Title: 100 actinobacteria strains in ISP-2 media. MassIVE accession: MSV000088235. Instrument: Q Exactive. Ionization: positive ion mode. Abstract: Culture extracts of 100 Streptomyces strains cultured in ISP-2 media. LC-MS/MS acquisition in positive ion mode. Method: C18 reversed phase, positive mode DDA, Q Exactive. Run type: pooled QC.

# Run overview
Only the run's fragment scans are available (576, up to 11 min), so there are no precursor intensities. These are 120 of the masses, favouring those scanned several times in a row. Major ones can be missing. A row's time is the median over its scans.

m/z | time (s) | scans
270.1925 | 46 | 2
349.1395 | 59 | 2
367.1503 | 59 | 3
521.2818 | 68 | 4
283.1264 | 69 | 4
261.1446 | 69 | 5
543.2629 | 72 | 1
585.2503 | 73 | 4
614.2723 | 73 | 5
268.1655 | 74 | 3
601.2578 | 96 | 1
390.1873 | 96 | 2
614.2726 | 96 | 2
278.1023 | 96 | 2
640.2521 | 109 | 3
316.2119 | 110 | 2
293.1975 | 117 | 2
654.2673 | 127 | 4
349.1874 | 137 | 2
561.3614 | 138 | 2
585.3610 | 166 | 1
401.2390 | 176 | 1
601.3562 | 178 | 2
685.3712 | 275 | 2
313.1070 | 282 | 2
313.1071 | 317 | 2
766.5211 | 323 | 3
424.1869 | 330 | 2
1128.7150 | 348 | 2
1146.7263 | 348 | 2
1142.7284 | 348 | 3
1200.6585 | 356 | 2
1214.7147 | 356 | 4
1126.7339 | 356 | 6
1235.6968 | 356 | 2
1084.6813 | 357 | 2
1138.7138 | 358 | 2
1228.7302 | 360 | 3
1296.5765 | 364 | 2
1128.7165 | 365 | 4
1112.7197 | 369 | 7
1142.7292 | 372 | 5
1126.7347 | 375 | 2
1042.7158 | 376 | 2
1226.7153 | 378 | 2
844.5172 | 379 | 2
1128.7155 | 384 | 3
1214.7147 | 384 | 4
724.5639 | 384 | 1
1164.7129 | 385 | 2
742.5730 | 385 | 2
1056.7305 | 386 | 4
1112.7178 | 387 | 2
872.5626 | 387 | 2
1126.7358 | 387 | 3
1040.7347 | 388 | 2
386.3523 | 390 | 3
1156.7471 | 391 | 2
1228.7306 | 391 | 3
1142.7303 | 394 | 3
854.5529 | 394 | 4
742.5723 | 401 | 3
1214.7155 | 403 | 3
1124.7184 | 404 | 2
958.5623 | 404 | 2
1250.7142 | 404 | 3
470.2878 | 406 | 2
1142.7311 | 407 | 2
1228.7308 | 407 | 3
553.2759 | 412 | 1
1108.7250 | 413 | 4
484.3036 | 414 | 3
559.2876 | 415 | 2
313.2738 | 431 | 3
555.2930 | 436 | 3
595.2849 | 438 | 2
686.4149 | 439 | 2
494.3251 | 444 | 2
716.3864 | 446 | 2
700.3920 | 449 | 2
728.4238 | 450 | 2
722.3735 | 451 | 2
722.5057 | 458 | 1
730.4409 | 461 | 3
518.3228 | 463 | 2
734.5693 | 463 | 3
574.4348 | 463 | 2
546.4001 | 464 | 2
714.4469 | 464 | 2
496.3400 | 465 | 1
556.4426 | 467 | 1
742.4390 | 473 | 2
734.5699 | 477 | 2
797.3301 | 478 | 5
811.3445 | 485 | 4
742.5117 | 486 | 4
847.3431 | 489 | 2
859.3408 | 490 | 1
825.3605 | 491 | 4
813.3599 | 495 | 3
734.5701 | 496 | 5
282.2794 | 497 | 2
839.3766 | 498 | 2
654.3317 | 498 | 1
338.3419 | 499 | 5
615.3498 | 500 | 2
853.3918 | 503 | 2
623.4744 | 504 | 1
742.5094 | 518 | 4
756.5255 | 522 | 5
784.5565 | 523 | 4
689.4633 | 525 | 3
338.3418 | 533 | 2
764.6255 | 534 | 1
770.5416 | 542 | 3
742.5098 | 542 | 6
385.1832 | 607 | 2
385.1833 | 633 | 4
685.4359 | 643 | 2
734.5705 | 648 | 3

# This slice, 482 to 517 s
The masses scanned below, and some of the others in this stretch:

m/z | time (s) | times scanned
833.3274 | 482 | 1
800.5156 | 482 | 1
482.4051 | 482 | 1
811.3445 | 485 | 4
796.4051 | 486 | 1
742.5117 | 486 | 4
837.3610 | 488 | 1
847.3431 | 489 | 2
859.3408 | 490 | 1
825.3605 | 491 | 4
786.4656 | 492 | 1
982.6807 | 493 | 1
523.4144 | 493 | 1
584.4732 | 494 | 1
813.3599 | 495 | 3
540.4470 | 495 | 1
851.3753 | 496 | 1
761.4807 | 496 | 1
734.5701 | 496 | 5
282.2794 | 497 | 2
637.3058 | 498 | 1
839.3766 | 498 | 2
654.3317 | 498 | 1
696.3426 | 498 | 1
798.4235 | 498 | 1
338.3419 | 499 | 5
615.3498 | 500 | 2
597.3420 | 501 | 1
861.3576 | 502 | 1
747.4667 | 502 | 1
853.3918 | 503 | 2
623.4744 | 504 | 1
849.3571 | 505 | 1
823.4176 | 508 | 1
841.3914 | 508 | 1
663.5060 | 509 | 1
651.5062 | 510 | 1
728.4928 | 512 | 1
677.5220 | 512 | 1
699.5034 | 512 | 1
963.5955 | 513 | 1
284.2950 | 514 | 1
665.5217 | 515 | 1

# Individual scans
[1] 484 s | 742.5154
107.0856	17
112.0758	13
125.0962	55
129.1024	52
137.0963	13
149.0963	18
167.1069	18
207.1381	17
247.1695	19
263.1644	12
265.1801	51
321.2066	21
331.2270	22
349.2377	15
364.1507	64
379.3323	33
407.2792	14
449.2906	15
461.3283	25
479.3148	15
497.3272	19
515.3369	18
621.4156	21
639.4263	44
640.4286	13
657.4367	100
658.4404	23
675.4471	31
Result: Low-mass fragments fit 149.0963 C10H13O+, 137.0963 C9H13O+, 129.1024 C6H13N2O+, 125.0962 C8H13O+, 112.0758 C6H10NO+, 107.0856 C8H11+.

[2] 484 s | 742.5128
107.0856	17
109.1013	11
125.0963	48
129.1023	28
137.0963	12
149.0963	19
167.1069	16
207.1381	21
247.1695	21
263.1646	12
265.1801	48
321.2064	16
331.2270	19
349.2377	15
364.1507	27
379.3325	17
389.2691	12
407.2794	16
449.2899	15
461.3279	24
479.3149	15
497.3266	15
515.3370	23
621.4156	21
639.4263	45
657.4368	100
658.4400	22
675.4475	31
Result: Tentatively Nigericin, COC1CC(CC2CCC(C)C(C(C)C(=O)O)O2)OC2(OC(C)(C3CCC(C)(C4OC(C5OC(O)(CO)C(C)CC5C)CC4C)O3)CC2C)C1C (C40H68O11, [M+NH4]+). Confidence 0.52.
Structure candidates for C40H68O11 [M+NH4]+, most likely first:
0.52 Nigericin, COC1CC(CC2CCC(C)C(C(C)C(=O)O)O2)OC2(OC(C)(C3CCC(C)(C4OC(C5OC(O)(CO)C(C)CC5C)CC4C)O3)CC2C)C1C
0.14 Abierixin, COC1CC(CC(O)CCC(C)C=C(C)C(=O)O)OC2(OC(C)(C3CCC(C)(C4OC(C5OC(O)(CO)C(C)CC5C)CC4C)O3)CC2C)C1C
0.34 other
Peak formulas, by exact mass:
675.4475 C39H63O9+
657.4368 C39H61O8+
639.4263 C39H59O7+
461.3279 C28H45O5+
449.2899 C26H41O6+
407.2794 C24H39O5+
389.2691 C24H37O4+
364.1507 C19H24O7+•
349.2377 C21H33O4+
331.2270 C21H31O3+
321.2064 C19H29O4+
265.1801 C16H25O3+
263.1646 C16H23O3+
247.1695 C16H23O2+
207.1381 C13H19O2+
167.1069 C10H15O2+
149.0963 C10H13O+
137.0963 C9H13O+
125.0963 C8H13O+
109.1013 C8H13+
107.0856 C8H11+

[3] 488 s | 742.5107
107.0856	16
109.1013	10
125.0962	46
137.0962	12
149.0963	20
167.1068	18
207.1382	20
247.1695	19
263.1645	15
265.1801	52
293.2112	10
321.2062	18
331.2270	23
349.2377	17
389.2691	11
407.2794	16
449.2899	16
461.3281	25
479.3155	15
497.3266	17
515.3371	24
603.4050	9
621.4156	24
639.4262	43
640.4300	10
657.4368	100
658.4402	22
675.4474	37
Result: Tentatively Nigericin, COC1CC(CC2CCC(C)C(C(C)C(=O)O)O2)OC2(OC(C)(C3CCC(C)(C4OC(C5OC(O)(CO)C(C)CC5C)CC4C)O3)CC2C)C1C (C40H68O11, [M+NH4]+). Confidence 0.53.
Structure candidates for C40H68O11 [M+NH4]+, most likely first:
0.53 Nigericin, COC1CC(CC2CCC(C)C(C(C)C(=O)O)O2)OC2(OC(C)(C3CCC(C)(C4OC(C5OC(O)(CO)C(C)CC5C)CC4C)O3)CC2C)C1C
0.14 Abierixin, COC1CC(CC(O)CCC(C)C=C(C)C(=O)O)OC2(OC(C)(C3CCC(C)(C4OC(C5OC(O)(CO)C(C)CC5C)CC4C)O3)CC2C)C1C
0.33 other
Peak formulas, by exact mass:
675.4474 C39H63O9+
657.4368 C39H61O8+
639.4262 C39H59O7+
461.3281 C28H45O5+
449.2899 C26H41O6+
407.2794 C24H39O5+
389.2691 C24H37O4+
349.2377 C21H33O4+
331.2270 C21H31O3+
321.2062 C19H29O4+
293.2112 C18H29O3+
265.1801 C16H25O3+
263.1645 C16H23O3+
247.1695 C16H23O2+
207.1382 C13H19O2+
167.1068 C10H15O2+
149.0963 C10H13O+
137.0962 C9H13O+
125.0962 C8H13O+
109.1013 C8H13+
107.0856 C8H11+

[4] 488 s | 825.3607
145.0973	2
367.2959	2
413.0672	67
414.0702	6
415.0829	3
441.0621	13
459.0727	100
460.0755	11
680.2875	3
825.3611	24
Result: Tentative composition C44H59KNaO11+. Another ion of the same compound would help confirm this.

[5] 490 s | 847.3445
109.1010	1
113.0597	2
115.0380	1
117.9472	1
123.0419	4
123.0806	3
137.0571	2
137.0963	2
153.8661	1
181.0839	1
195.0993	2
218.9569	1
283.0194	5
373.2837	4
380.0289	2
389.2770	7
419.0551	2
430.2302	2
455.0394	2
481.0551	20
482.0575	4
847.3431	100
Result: Low-mass fragments fit 137.0963 C9H13O+, 123.0806 C8H11O+, 113.0597 C6H9O2+, 109.1010 C8H13+.

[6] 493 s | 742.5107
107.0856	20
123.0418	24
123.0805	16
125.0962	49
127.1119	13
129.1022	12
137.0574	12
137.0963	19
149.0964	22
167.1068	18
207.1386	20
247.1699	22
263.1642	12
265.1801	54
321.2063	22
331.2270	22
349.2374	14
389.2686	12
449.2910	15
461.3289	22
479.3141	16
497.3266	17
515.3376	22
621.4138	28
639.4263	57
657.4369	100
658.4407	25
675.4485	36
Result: Tentatively Nigericin, COC1CC(CC2CCC(C)C(C(C)C(=O)O)O2)OC2(OC(C)(C3CCC(C)(C4OC(C5OC(O)(CO)C(C)CC5C)CC4C)O3)CC2C)C1C (C40H68O11, [M+NH4]+). Confidence 0.52.
Structure candidates for C40H68O11 [M+NH4]+, most likely first:
0.52 Nigericin, COC1CC(CC2CCC(C)C(C(C)C(=O)O)O2)OC2(OC(C)(C3CCC(C)(C4OC(C5OC(O)(CO)C(C)CC5C)CC4C)O3)CC2C)C1C
0.14 Abierixin, COC1CC(CC(O)CCC(C)C=C(C)C(=O)O)OC2(OC(C)(C3CCC(C)(C4OC(C5OC(O)(CO)C(C)CC5C)CC4C)O3)CC2C)C1C
0.34 other
Peak formulas, by exact mass:
675.4485 C39H63O9+
657.4369 C39H61O8+
639.4263 C39H59O7+
449.2910 C26H41O6+
389.2686 C24H37O4+
349.2374 C21H33O4+
331.2270 C21H31O3+
321.2063 C19H29O4+
265.1801 C16H25O3+
263.1642 C16H23O3+
247.1699 C16H23O2+
207.1386 C13H19O2+
167.1068 C10H15O2+
149.0964 C10H13O+
137.0963 C9H13O+
127.1119 C8H15O+
125.0962 C8H13O+
123.0805 C8H11O+
107.0856 C8H11+

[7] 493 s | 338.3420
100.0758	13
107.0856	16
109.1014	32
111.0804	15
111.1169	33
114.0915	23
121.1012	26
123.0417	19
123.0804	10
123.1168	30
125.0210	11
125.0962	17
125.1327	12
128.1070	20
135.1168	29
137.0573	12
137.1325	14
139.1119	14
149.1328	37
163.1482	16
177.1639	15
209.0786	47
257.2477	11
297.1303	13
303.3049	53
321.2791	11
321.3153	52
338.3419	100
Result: Tentatively the lipid FA 22:1 amide (C22H43NO, [M+H]+). Confidence 0.58.
Peak formulas, by exact mass:
338.3419 C22H44NO+ (precursor)
321.3153 C22H41O+ (NH3 lost)
303.3049 C22H39+ (H2O + NH3 lost)
177.1639 C13H21+
163.1482 C12H19+
149.1328 C11H17+
139.1119 C9H15O+
137.1325 C10H17+
135.1168 C10H15+
128.1070 C7H14NO+
125.1327 C9H17+
125.0962 C8H13O+
123.1168 C9H15+
123.0804 C8H11O+
121.1012 C9H13+
114.0915 C6H12NO+
111.1169 C8H15+
111.0804 C7H11O+
109.1014 C8H13+
107.0856 C8H11+
100.0758 C5H10NO+

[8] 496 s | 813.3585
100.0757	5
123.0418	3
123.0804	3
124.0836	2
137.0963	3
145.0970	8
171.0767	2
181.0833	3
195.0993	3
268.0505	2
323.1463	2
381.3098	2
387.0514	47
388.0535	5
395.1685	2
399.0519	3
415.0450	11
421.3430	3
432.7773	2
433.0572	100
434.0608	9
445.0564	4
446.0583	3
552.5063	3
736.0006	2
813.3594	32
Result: Low-mass fragments fit 145.0970 C6H13N2O2+, 100.0757 C5H10NO+.

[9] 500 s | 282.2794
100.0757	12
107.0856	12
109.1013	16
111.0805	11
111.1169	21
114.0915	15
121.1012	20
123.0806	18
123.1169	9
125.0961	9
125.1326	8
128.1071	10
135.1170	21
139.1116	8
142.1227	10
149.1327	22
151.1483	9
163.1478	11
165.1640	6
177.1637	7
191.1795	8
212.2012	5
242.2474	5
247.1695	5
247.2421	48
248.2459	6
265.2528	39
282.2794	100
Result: Tentatively the lipid FA 18:1 amide (C18H35NO, [M+H]+). Confidence 0.51.
Peak formulas, by exact mass:
282.2794 C18H36NO+ (precursor)
265.2528 C18H33O+ (NH3 lost)
247.2421 C18H31+ (H2O + NH3 lost)
242.2474 C15H32NO+ (C3H4 lost)
212.2012 C13H26NO+ (C5H10 lost)
165.1640 C12H21+
151.1483 C11H19+
149.1327 C11H17+
142.1227 C8H16NO+
139.1116 C9H15O+
135.1170 C10H15+
128.1071 C7H14NO+
125.1326 C9H17+
125.0961 C8H13O+
123.1169 C9H15+
123.0806 C8H11O+
121.1012 C9H13+
114.0915 C6H12NO+
111.1169 C8H15+
111.0805 C7H11O+
109.1013 C8H13+
107.0856 C8H11+
100.0757 C5H10NO+

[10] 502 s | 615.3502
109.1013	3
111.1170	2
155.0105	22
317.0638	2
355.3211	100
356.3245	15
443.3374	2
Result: Tentatively the lipid LPI 19:0 (C28H55O12P, [M+H]+). Confidence 0.52.
Peak formulas, by exact mass:
355.3211 C22H43O3+
155.0105 C3H8O5P+

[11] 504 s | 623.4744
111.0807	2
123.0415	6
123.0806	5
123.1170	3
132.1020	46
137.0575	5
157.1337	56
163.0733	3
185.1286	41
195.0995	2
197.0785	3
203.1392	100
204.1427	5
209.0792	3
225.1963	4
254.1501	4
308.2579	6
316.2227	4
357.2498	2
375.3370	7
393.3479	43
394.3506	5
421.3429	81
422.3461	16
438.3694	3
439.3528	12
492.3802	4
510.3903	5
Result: Tentative composition C34H63N4O6+. Confidence 0.59.
Peak formulas, by exact mass:
510.3903 C28H52N3O5+
492.3802 C28H50N3O4+
439.3528 C25H47N2O4+
421.3429 C25H45N2O3+
393.3479 C24H45N2O2+
375.3370 C24H43N2O+
308.2579 C19H34NO2+
254.1501 C12H20N3O3+
225.1963 C13H25N2O+
203.1392 C9H19N2O3+
185.1286 C9H17N2O2+
157.1337 C8H17N2O+
132.1020 C6H14NO2+
123.0806 C8H11O+

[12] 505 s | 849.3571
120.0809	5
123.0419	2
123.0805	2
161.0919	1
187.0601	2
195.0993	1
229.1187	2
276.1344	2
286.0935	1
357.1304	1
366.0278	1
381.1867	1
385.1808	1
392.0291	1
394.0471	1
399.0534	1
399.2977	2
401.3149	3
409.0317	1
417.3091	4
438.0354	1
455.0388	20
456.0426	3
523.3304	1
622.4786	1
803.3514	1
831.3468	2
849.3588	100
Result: Low-mass fragments fit 161.0919 C6H13N2O3+, 123.0805 C8H11O+, 120.0809 C8H10N+.

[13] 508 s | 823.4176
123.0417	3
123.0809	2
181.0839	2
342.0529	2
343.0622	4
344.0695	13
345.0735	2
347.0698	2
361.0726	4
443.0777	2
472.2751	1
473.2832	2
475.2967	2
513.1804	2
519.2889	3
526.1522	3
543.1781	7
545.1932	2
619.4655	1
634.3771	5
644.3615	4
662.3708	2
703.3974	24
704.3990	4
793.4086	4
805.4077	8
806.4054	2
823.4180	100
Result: Mass differences fit H2O to 805.4077, CH2O to 793.4086. Low-mass fragments fit 123.0809 C8H11O+.

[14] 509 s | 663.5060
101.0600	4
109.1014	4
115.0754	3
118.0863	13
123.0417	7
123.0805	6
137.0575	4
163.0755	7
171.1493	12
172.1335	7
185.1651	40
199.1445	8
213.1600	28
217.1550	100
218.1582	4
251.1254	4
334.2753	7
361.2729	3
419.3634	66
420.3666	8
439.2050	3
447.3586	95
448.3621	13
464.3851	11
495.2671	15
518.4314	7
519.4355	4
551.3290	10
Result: Formula candidates: C37H67N4O6+, score 0.17. Low-mass fragments fit 172.1335 C9H18NO2+, 171.1493 C9H19N2O+, 123.0805 C8H11O+, 118.0863 C5H12NO2+.

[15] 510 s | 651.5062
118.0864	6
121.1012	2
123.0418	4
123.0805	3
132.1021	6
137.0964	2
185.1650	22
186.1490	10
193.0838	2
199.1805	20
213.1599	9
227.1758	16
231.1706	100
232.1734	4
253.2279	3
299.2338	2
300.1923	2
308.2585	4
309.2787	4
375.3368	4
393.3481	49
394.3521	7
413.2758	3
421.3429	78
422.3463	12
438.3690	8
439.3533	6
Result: Tentative composition C36H67N4O6+. Confidence 0.64.
Peak formulas, by exact mass:
439.3533 C25H47N2O4+
438.3690 C25H48N3O3+
421.3429 C25H45N2O3+
393.3481 C24H45N2O2+
308.2585 C19H34NO2+
231.1706 C11H23N2O3+
227.1758 C12H23N2O2+
213.1599 C11H21N2O2+
199.1805 C11H23N2O+
186.1490 C10H20NO2+
185.1650 C10H21N2O+
132.1021 C6H14NO2+
118.0864 C5H12NO2+

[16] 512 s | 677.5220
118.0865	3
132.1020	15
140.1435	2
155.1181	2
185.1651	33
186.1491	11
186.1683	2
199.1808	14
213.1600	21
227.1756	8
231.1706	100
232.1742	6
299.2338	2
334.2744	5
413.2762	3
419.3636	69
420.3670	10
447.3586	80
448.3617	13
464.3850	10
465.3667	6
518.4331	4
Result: Formula candidates: C38H69N4O6+, score 0.16. Low-mass fragments fit 132.1020 C6H14NO2+.

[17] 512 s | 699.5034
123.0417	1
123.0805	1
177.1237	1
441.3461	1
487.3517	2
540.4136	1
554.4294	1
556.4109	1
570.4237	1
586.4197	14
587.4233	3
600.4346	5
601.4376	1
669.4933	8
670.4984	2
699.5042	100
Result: Tentative composition C38H68N4NaO6+. Confidence 0.51.
Peak formulas, by exact mass:
699.5042 C38H68N4NaO6+ (precursor)
669.4933 C37H66N4NaO5+ (CH2O lost)
600.4346 C33H59N3NaO5+ (C5H9NO lost)
554.4294 C32H57N3NaO3+
540.4136 C31H55N3NaO3+
441.3461 C26H46N2NaO2+
123.0805 C8H11O+
123.0417 C5H8NaO2+

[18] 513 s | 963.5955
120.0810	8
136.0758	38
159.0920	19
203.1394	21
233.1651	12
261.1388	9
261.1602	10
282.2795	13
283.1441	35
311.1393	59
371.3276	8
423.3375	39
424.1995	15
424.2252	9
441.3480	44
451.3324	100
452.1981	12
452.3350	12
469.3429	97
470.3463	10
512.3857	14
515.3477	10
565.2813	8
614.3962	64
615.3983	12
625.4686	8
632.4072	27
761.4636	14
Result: Low-mass fragments fit 159.0920 C10H11N2+, 136.0758 C8H10NO+, 120.0810 C8H10N+.

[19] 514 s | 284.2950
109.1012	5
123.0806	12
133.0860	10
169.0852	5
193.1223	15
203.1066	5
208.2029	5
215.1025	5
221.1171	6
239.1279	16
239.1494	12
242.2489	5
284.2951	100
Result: The ion is C18H38NO+. This scan alone may not settle the call.

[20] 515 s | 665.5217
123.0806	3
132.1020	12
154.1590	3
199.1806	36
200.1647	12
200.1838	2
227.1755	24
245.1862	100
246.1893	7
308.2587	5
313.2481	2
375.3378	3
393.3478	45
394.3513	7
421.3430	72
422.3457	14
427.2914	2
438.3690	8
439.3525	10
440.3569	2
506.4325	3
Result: Likely formula C37H68N4O6 ([M+H]+, ion C37H69N4O6+). Confidence 0.81. Class: Peptidomimetics.
Peak formulas, by exact mass:
439.3525 C25H47N2O4+
438.3690 C25H48N3O3+
421.3430 C25H45N2O3+
393.3478 C24H45N2O2+
308.2587 C19H34NO2+
245.1862 C12H25N2O3+
227.1755 C12H23N2O2+
200.1647 C11H22NO2+
199.1806 C11H23N2O+
132.1020 C6H14NO2+

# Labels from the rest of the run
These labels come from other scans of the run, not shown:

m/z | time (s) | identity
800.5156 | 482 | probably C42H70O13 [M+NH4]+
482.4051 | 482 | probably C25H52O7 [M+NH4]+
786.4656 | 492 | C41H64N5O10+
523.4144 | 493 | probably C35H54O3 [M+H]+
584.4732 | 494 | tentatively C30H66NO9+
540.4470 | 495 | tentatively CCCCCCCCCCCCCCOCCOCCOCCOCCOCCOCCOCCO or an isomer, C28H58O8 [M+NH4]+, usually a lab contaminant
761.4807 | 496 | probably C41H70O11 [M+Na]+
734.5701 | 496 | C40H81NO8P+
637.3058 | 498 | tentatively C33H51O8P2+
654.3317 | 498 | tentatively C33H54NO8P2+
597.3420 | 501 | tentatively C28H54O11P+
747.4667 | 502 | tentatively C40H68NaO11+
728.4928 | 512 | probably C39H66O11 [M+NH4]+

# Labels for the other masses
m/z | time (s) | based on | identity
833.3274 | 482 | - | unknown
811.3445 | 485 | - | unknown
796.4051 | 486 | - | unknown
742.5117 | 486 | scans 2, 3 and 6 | tentatively Nigericin, C40H68O11 [M+NH4]+
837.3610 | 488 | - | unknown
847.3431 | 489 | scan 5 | unknown
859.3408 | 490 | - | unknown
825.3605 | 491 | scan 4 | tentatively C44H59KNaO11+
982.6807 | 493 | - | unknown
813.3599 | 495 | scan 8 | unknown
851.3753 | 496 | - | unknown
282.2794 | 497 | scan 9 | tentatively FA 18:1 amide, C18H35NO [M+H]+, usually a lab contaminant
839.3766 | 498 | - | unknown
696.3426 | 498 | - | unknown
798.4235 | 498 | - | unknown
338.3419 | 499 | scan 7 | tentatively FA 22:1 amide, C22H43NO [M+H]+, usually a lab contaminant
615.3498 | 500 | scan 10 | tentatively LPI 19:0, C28H55O12P [M+H]+
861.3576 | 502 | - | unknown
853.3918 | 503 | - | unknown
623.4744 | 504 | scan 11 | tentatively C34H63N4O6+
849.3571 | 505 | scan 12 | unknown
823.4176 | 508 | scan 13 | unknown
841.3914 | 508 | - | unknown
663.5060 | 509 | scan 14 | unknown
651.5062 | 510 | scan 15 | tentatively C36H67N4O6+
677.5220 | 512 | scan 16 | unknown
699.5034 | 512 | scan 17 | tentatively C38H68N4NaO6+
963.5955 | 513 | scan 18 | unknown
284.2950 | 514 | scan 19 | probably C18H38NO+
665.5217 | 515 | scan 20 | probably C37H68N4O6 [M+H]+